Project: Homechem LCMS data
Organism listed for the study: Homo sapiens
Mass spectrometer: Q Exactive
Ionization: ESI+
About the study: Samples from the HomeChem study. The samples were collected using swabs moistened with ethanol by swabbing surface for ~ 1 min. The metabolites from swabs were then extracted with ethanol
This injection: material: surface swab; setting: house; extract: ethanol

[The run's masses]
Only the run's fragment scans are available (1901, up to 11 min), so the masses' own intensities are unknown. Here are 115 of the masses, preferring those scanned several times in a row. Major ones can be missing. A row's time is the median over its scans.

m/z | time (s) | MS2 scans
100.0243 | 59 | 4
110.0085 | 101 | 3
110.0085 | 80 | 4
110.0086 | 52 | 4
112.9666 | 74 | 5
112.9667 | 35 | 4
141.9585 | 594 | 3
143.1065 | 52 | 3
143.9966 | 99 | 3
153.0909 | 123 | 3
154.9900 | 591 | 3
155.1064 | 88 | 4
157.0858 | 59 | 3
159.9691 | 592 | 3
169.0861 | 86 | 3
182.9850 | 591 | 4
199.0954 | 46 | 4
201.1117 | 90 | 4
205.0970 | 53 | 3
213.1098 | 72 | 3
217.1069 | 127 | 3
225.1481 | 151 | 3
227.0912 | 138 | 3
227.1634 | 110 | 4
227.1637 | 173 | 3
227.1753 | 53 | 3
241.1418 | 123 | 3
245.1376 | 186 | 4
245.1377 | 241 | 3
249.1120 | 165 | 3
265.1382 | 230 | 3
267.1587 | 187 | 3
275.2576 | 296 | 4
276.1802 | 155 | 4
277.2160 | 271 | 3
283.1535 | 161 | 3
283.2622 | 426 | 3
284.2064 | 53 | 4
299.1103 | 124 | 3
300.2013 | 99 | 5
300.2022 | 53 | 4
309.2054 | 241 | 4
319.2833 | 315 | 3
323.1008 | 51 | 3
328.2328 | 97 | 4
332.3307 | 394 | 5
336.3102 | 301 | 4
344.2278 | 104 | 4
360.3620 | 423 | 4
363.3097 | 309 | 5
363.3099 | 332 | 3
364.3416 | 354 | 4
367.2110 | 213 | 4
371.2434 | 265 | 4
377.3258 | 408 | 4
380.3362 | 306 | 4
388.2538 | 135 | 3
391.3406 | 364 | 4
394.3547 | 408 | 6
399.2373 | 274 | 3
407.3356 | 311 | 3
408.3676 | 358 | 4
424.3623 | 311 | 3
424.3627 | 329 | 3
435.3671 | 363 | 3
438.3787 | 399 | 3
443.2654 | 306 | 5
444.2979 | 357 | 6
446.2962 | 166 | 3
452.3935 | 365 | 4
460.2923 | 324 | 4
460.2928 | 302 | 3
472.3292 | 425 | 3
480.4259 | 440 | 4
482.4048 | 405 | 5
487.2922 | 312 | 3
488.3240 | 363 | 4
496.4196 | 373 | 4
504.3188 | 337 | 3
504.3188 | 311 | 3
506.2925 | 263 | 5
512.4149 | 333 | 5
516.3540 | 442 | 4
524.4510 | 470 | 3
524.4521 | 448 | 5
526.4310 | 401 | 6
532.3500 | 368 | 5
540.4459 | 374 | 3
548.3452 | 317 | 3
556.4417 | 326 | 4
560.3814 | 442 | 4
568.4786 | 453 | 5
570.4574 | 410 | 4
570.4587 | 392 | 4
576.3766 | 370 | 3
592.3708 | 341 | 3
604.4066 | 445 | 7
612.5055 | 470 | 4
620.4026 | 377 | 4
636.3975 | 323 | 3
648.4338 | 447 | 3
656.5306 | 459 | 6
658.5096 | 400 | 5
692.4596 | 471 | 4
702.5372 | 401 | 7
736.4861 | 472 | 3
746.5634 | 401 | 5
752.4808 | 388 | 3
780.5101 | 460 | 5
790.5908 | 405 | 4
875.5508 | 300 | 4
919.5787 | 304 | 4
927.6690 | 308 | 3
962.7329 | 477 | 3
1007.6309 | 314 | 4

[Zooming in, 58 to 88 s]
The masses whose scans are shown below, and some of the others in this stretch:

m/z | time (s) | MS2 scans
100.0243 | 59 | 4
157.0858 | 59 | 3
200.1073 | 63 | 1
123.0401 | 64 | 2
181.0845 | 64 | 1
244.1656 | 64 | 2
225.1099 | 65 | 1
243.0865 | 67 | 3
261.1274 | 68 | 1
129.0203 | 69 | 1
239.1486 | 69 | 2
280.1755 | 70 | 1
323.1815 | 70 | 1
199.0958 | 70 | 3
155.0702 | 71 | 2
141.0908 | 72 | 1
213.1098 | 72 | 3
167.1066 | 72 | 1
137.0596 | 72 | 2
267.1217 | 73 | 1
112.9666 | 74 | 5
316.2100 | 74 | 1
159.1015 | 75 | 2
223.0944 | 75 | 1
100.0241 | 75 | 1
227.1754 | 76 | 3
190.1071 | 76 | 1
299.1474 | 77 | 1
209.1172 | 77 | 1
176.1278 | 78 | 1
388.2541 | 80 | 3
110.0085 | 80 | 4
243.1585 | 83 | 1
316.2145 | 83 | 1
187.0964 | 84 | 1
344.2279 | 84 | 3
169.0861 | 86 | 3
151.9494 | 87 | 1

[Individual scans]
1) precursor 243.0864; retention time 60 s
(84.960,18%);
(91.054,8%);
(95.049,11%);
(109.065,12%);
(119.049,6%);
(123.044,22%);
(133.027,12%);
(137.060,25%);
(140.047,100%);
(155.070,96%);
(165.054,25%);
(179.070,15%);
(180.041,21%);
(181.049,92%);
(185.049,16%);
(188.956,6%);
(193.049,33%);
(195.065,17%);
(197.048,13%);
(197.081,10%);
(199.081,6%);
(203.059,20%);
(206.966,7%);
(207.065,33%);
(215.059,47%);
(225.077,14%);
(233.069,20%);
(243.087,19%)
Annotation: C11H15O6+; most likely C11H14O6 as [M+H]+. No structure assigned. (p = 0.98). Likely class: Organooxygen compounds.
Structure candidates for C11H14O6 [M+H]+, most likely first: 2,3-dihydroxy-1-(4-hydroxy-3,5-dimethoxyphenyl)propan-1-one, COc1cc(C(=O)C(O)CO)cc(OC)c1O (0.48) | methyl 2-hydroxy-2-(4-hydroxy-3,5-dimethoxyphenyl)acetate, COC(=O)C(O)c1cc(OC)c(O)c(OC)c1 (0.04) | not listed (0.48)
Peak assignments: 243.087 = C11H15O6+ precursor | 207.065 = C11H11O4+ (2 H2O lost) | 197.081 = C10H13O4+ (CH2O2 lost) | 195.065 = C10H11O4+ (CH4O2 lost) | 193.049 = C10H9O4+ | 181.049 = C9H9O4+ (C2H6O2 lost) | 180.041 = C9H8O4+• | 179.070 = C10H11O3+ (CH2O2 + H2O lost) | 165.054 = C9H9O3+ (C2H6O3 lost) | 155.070 = C8H11O3+ (C3H4O3 lost) | 140.047 = C7H8O3+• | 137.060 = C8H9O2+ | 133.027 = C8H5O2+ | 123.044 = C7H7O2+ | 119.049 = C8H7O+ | 109.065 = C7H9O+ | 95.049 = C6H7O+ | 91.054 = C7H7+

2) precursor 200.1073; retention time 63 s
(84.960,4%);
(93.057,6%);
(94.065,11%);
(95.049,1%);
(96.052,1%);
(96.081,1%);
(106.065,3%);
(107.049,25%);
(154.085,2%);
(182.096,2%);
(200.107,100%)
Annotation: C13H14NO+; most likely C13H13NO as [M+H]+. No structure assigned. (p = 0.96).
Peak assignments: 200.107 = C13H14NO+ precursor | 182.096 = C13H12N+ (H2O lost) | 107.049 = C7H7O+ (C6H7N lost) | 106.065 = C7H8N+ (C6H6O lost) | 96.081 = C6H10N+ | 95.049 = C6H7O+ | 94.065 = C6H8N+ | 93.057 = C6H7N+•

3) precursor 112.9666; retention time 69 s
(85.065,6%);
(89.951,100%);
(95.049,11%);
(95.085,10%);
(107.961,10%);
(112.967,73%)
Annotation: Not annotated.

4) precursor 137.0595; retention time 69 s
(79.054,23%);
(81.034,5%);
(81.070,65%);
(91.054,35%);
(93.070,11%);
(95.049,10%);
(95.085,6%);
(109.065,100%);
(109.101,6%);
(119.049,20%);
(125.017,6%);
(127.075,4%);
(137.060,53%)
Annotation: The ion is C8H9O2+. (p = 1.00).
Peak assignments: 137.060 = C8H9O2+ precursor | 119.049 = C8H7O+ (H2O lost) | 109.065 = C7H9O+ (CO lost) | 95.049 = C6H7O+ (C2H2O lost) | 93.070 = C7H9+ (CO2 lost) | 91.054 = C7H7+ (CH2O2 lost) | 81.070 = C6H9+ (C2O2 lost) | 81.034 = C5H5O+ (C3H4O lost) | 79.054 = C6H7+ (C2H2O2 lost)

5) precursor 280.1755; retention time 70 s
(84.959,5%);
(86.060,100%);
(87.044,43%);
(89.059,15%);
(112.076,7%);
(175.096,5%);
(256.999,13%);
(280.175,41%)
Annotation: C12H26NO6+; most likely C12H25NO6 as [M+H]+. No structure assigned. (p = 0.95).
Structure candidates for C12H25NO6 [M+H]+, most likely first: NCCCC(=O)OCCOCCOCCOCCO (0.36) | CC(=O)NCCOCCOCCOCCOCCO (in silico) (0.08) | 4-[2-[2-[2-(2-hydroxyethoxy)ethoxy]ethoxy]ethoxy]butanamide, NC(=O)CCCOCCOCCOCCOCCO (0.05) | not listed (0.51)
Peak assignments: 280.175 = C12H26NO6+ precursor | 175.096 = C8H15O4+ | 112.076 = C6H10NO+ | 89.059 = C4H9O2+ | 87.044 = C4H7O2+ | 86.060 = C4H8NO+

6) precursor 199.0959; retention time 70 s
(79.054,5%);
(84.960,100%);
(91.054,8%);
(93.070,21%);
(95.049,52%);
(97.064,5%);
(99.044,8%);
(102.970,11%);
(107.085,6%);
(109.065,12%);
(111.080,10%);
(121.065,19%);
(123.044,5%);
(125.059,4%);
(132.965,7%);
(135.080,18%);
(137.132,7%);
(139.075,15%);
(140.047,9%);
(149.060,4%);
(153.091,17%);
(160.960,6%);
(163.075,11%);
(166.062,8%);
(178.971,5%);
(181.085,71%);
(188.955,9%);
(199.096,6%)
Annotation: C10H15O4+; most likely C10H14O4 as [M+H]+. No structure assigned. (p = 0.70).
Structure candidates for C10H14O4 [M+H]+, most likely first: 1-(2-methyl-5-oxooxolan-2-yl)pentane-1,4-dione, CC(=O)CCC(=O)C1(C)CCC(=O)O1 (0.10) | 2-[5-oxo-2-(3-oxobutyl)oxolan-2-yl]acetaldehyde, CC(=O)CCC1(CC=O)CCC(=O)O1 (0.03) | not listed (0.87)
Peak assignments: 199.096 = C10H15O4+ precursor | 181.085 = C10H13O3+ (H2O lost) | 163.075 = C10H11O2+ (2 H2O lost) | 153.091 = C9H13O2+ (CH2O2 lost) | 149.060 = C9H9O2+ | 139.075 = C8H11O2+ (C2H4O2 lost) | 135.080 = C9H11O+ (CH2O2 + H2O lost) | 125.059 = C7H9O2+ (C3H6O2 lost) | 123.044 = C7H7O2+ (C3H8O2 lost) | 121.065 = C8H9O+ (C2H6O3 lost) | 111.080 = C7H11O+ (C3H4O3 lost) | 109.065 = C7H9O+ (C3H6O3 lost) | 107.085 = C8H11+ (C2H4O4 lost) | 99.044 = C5H7O2+ | 97.064 = C6H9O+ | 95.049 = C6H7O+ | 93.070 = C7H9+ | 91.054 = C7H7+ | 79.054 = C6H7+

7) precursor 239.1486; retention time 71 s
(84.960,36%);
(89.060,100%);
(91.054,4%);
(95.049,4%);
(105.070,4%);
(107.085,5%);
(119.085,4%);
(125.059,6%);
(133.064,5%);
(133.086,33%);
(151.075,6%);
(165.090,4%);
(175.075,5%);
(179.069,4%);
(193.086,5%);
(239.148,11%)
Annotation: Tentatively pentaethylene glycol, OCCOCCOCCOCCOCCO or a related isomer (C10H22O6, [M+H]+). (p = 0.65). Likely class: Organooxygen compounds.
Structure candidates for C10H22O6 [M+H]+, most likely first: pentaethylene glycol, OCCOCCOCCOCCOCCO (0.43) | not listed (0.57)
Peak assignments: 239.148 = C10H23O6+ precursor | 151.075 = C9H11O2+ | 133.086 = C6H13O3+ | 125.059 = C7H9O2+ | 119.085 = C9H11+ | 107.085 = C8H11+ | 105.070 = C8H9+ | 95.049 = C6H7O+ | 91.054 = C7H7+ | 89.060 = C4H9O2+

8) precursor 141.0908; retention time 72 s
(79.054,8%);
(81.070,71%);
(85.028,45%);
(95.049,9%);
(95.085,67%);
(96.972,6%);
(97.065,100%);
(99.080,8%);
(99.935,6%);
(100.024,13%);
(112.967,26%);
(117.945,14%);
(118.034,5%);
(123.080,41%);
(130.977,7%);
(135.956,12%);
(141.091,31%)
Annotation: The ion is C8H13O2+. (p = 1.00).
Peak assignments: 141.091 = C8H13O2+ precursor | 123.080 = C8H11O+ (H2O lost) | 99.080 = C6H11O+ (C2H2O lost) | 97.065 = C6H9O+ (C2H4O lost) | 95.085 = C7H11+ (CH2O2 lost) | 95.049 = C6H7O+ (C2H6O lost) | 85.028 = C4H5O2+ (C4H8 lost) | 81.070 = C6H9+ (C2H4O2 lost) | 79.054 = C6H7+ (C2H6O2 lost)

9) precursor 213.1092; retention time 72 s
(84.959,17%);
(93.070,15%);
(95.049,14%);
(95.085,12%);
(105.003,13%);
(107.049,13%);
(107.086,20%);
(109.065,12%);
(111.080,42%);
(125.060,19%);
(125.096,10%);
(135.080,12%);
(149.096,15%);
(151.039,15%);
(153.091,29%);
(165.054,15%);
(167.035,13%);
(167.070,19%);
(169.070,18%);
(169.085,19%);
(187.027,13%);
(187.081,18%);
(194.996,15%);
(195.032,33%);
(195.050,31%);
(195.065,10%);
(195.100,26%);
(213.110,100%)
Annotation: Tentative composition C9H18NaO4+. This scan alone may not settle the call.

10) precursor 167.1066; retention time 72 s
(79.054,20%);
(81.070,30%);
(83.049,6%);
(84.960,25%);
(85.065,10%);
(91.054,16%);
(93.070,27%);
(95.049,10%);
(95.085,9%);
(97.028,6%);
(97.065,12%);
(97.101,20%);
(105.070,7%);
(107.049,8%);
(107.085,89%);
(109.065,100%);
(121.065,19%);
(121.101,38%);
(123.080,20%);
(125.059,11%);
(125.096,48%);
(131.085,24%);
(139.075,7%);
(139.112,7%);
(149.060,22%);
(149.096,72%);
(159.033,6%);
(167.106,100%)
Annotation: The ion is C10H15O2+. (p = 1.00).
Peak assignments: 167.106 = C10H15O2+ precursor | 149.096 = C10H13O+ (H2O lost) | 139.112 = C9H15O+ (CO lost) | 139.075 = C8H11O2+ (C2H4 lost) | 131.085 = C10H11+ (2 H2O lost) | 125.096 = C8H13O+ (C2H2O lost) | 125.059 = C7H9O2+ (C3H6 lost) | 123.080 = C8H11O+ (C2H4O lost) | 121.101 = C9H13+ (CH2O2 lost) | 121.065 = C8H9O+ (C2H6O lost) | 109.065 = C7H9O+ (C3H6O lost) | 107.085 = C8H11+ (C2H4O2 lost) | 107.049 = C7H7O+ (C3H8O lost) | 105.070 = C8H9+ (C2H6O2 lost) | 97.101 = C7H13+ (C3H2O2 lost) | 97.065 = C6H9O+ (C4H6O lost) | 97.028 = C5H5O2+ (C5H10 lost) | 95.085 = C7H11+ (C3H4O2 lost) | 95.049 = C6H7O+ (C4H8O lost) | 93.070 = C7H9+ (C3H6O2 lost) | 91.054 = C7H7+ (C3H8O2 lost) | 85.065 = C5H9O+ (C5H6O lost) | 83.049 = C5H7O+ (C5H8O lost) | 81.070 = C6H9+ (C4H6O2 lost) | 79.054 = C6H7+ (C4H8O2 lost)

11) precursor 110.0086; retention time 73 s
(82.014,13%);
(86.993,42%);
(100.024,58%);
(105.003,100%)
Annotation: Probably not a sample metabolite as such: magnesium adduct ion, MgC3H4NO2+. (p = 0.96)

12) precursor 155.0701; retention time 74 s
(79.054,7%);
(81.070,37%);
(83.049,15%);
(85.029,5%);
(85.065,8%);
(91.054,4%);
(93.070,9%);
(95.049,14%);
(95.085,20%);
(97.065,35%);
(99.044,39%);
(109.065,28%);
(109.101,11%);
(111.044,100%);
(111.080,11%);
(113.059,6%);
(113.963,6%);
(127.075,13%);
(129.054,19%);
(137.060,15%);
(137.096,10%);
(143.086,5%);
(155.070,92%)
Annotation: The ion is C8H11O3+. (p = 1.00).
Peak assignments: 155.070 = C8H11O3+ precursor | 137.060 = C8H9O2+ (H2O lost) | 129.054 = C6H9O3+ (C2H2 lost) | 127.075 = C7H11O2+ (CO lost) | 113.059 = C6H9O2+ (C2H2O lost) | 111.080 = C7H11O+ (CO2 lost) | 111.044 = C6H7O2+ (C2H4O lost) | 109.065 = C7H9O+ (CH2O2 lost) | 99.044 = C5H7O2+ (C3H4O lost) | 97.065 = C6H9O+ (C2H2O2 lost) | 95.049 = C6H7O+ (C2H4O2 lost) | 93.070 = C7H9+ (CH2O3 lost) | 91.054 = C7H7+ (CH2O2 + H2O lost) | 85.065 = C5H9O+ (C3H2O2 lost) | 85.029 = C4H5O2+ (C4H6O lost) | 83.049 = C5H7O+ (C3H4O2 lost) | 81.070 = C6H9+ (C2H2O3 lost) | 79.054 = C6H7+ (C2H4O3 lost)

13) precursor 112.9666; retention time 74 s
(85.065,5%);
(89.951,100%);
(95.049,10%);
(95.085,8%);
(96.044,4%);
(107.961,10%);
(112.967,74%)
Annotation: Unassigned.

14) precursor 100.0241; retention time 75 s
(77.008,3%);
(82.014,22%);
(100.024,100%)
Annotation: Probably not a sample metabolite as such: magnesium adduct ion, MgC2H6NO2+. (p = 0.55)

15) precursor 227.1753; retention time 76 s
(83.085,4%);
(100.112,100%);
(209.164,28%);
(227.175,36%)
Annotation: The ion is C12H23N2O2+. (p = 1.00).
Peak assignments: 227.175 = C12H23N2O2+ precursor | 209.164 = C12H21N2O+ (H2O lost) | 100.112 = C6H14N+ | 83.085 = C6H11+

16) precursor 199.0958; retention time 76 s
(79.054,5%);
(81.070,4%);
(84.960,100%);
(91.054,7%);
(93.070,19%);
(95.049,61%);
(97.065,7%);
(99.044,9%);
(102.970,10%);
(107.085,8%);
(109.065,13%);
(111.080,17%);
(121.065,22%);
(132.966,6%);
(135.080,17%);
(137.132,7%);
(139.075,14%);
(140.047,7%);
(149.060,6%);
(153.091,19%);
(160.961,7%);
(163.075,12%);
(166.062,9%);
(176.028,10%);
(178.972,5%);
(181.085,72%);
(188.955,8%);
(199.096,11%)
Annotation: C10H15O4+; most likely C10H14O4 as [M+H]+. No structure assigned. (p = 0.86).
Peak assignments: 199.096 = C10H15O4+ precursor | 181.085 = C10H13O3+ (H2O lost) | 163.075 = C10H11O2+ (2 H2O lost) | 153.091 = C9H13O2+ (CH2O2 lost) | 149.060 = C9H9O2+ | 139.075 = C8H11O2+ (C2H4O2 lost) | 135.080 = C9H11O+ (CH2O2 + H2O lost) | 121.065 = C8H9O+ (C2H6O3 lost) | 111.080 = C7H11O+ (C3H4O3 lost) | 109.065 = C7H9O+ (C3H6O3 lost) | 107.085 = C8H11+ (C2H4O4 lost) | 99.044 = C5H7O2+ | 97.065 = C6H9O+ | 95.049 = C6H7O+ | 93.070 = C7H9+ | 91.054 = C7H7+ | 81.070 = C6H9+ | 79.054 = C6H7+

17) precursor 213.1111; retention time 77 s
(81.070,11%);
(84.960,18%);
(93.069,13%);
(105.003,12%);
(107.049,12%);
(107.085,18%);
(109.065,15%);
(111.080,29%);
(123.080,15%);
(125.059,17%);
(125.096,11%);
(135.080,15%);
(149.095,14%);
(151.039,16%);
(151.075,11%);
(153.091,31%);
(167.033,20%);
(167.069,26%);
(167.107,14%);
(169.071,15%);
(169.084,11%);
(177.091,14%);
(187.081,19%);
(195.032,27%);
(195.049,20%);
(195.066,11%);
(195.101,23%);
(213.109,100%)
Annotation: Neutral losses: H2O to 195.101, 2 H2O to 177.091, C2H6O to 167.069, C2H4O2 to 153.091. Fragments with one fitting formula: 167.107 C10H15O2+, 153.091 C9H13O2+, 135.080 C9H11O+, 125.096 C8H13O+, 123.080 C8H11O+, 111.080 C7H11O+, 109.065 C7H9O+, 107.085 C8H11+, 107.049 C7H7O+, 93.069 C7H9+, 81.070 C6H9+.

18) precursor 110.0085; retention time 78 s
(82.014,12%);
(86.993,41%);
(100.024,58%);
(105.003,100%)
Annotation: Probably not a sample metabolite as such: magnesium adduct ion, MgC3H4NO2+. (p = 0.97)

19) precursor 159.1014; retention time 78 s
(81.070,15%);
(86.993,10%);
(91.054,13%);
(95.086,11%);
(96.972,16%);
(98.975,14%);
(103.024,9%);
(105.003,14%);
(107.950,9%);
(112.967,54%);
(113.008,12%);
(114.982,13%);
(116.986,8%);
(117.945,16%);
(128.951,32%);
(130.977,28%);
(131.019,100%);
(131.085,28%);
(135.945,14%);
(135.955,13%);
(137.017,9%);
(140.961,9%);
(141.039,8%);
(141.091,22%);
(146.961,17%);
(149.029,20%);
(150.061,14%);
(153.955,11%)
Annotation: C8H15O3+; most likely C8H14O3 as [M+H]+. No structure assigned. Much of the strong signal is not assigned to this ion.

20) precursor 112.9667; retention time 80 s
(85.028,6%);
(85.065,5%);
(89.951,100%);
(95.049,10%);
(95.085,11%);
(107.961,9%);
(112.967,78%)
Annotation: Unassigned.

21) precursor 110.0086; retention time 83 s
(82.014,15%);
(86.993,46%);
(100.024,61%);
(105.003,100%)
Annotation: Probably not a sample metabolite as such: magnesium adduct ion, MgC3H4NO2+. (p = 0.97)

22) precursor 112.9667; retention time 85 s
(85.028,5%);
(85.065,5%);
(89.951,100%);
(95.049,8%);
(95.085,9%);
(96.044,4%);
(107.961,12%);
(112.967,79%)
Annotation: Unknown.

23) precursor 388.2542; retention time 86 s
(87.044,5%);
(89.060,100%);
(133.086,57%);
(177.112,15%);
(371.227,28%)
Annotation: Best structure, with high confidence: Octaethylene glycol, OCCOCCOCCOCCOCCOCCOCCOCCO (C16H34O9, [M+NH4]+). (p = 0.91). Likely class: Organooxygen compounds.
Structure candidates for C16H34O9 [M+NH4]+, most likely first: Octaethylene glycol, OCCOCCOCCOCCOCCOCCOCCOCCO (0.91) | not listed (0.09)
Peak assignments: 371.227 = C16H35O9+ (NH3 lost) | 177.112 = C8H17O4+ | 133.086 = C6H13O3+ | 89.060 = C4H9O2+ | 87.044 = C4H7O2+

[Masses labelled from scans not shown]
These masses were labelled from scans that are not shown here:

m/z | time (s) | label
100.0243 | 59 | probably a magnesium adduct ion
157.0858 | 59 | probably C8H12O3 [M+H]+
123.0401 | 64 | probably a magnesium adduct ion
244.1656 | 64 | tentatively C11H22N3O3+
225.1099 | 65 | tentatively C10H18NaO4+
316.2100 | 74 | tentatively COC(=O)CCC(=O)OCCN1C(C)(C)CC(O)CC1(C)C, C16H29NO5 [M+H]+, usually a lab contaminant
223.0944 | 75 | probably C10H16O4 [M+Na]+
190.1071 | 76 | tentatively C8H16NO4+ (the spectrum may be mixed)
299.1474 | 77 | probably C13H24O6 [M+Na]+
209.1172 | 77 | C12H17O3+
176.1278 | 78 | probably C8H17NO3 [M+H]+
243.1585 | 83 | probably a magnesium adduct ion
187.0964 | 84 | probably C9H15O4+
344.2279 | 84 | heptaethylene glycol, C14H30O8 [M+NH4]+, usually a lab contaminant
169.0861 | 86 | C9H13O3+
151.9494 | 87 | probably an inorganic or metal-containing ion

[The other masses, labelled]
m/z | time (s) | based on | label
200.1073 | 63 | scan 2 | probably C13H13NO [M+H]+
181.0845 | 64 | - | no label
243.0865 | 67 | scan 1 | probably C11H14O6 [M+H]+
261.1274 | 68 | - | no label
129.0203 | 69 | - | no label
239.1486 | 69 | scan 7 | tentatively pentaethylene glycol or an isomer, C10H22O6 [M+H]+, usually a lab contaminant
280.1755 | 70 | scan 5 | probably C12H25NO6 [M+H]+
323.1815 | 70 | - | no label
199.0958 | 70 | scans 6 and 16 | probably C10H14O4 [M+H]+
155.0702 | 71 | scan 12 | C8H11O3+
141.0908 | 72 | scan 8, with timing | probably [M+H-H2O]+ of the molecule that gives 159.1015 (C8H14O3)
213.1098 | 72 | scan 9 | tentatively C9H18NaO4+
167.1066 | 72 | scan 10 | C10H15O2+
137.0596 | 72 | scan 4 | C8H9O2+
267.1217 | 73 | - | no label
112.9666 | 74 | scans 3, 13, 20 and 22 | no label
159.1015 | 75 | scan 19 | probably C8H14O3 [M+H]+ (the spectrum may be mixed)
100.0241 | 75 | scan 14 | probably a magnesium adduct ion
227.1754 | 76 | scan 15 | C12H23N2O2+
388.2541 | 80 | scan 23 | Octaethylene glycol, C16H34O9 [M+NH4]+, usually a lab contaminant
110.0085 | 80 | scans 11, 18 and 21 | probably a magnesium adduct ion
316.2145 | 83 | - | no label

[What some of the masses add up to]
- At 75 s, 2 masses probably come from one molecule, C8H14O3: 159.1015 [M+H]+ and 141.0908 [M+H-H2O]+.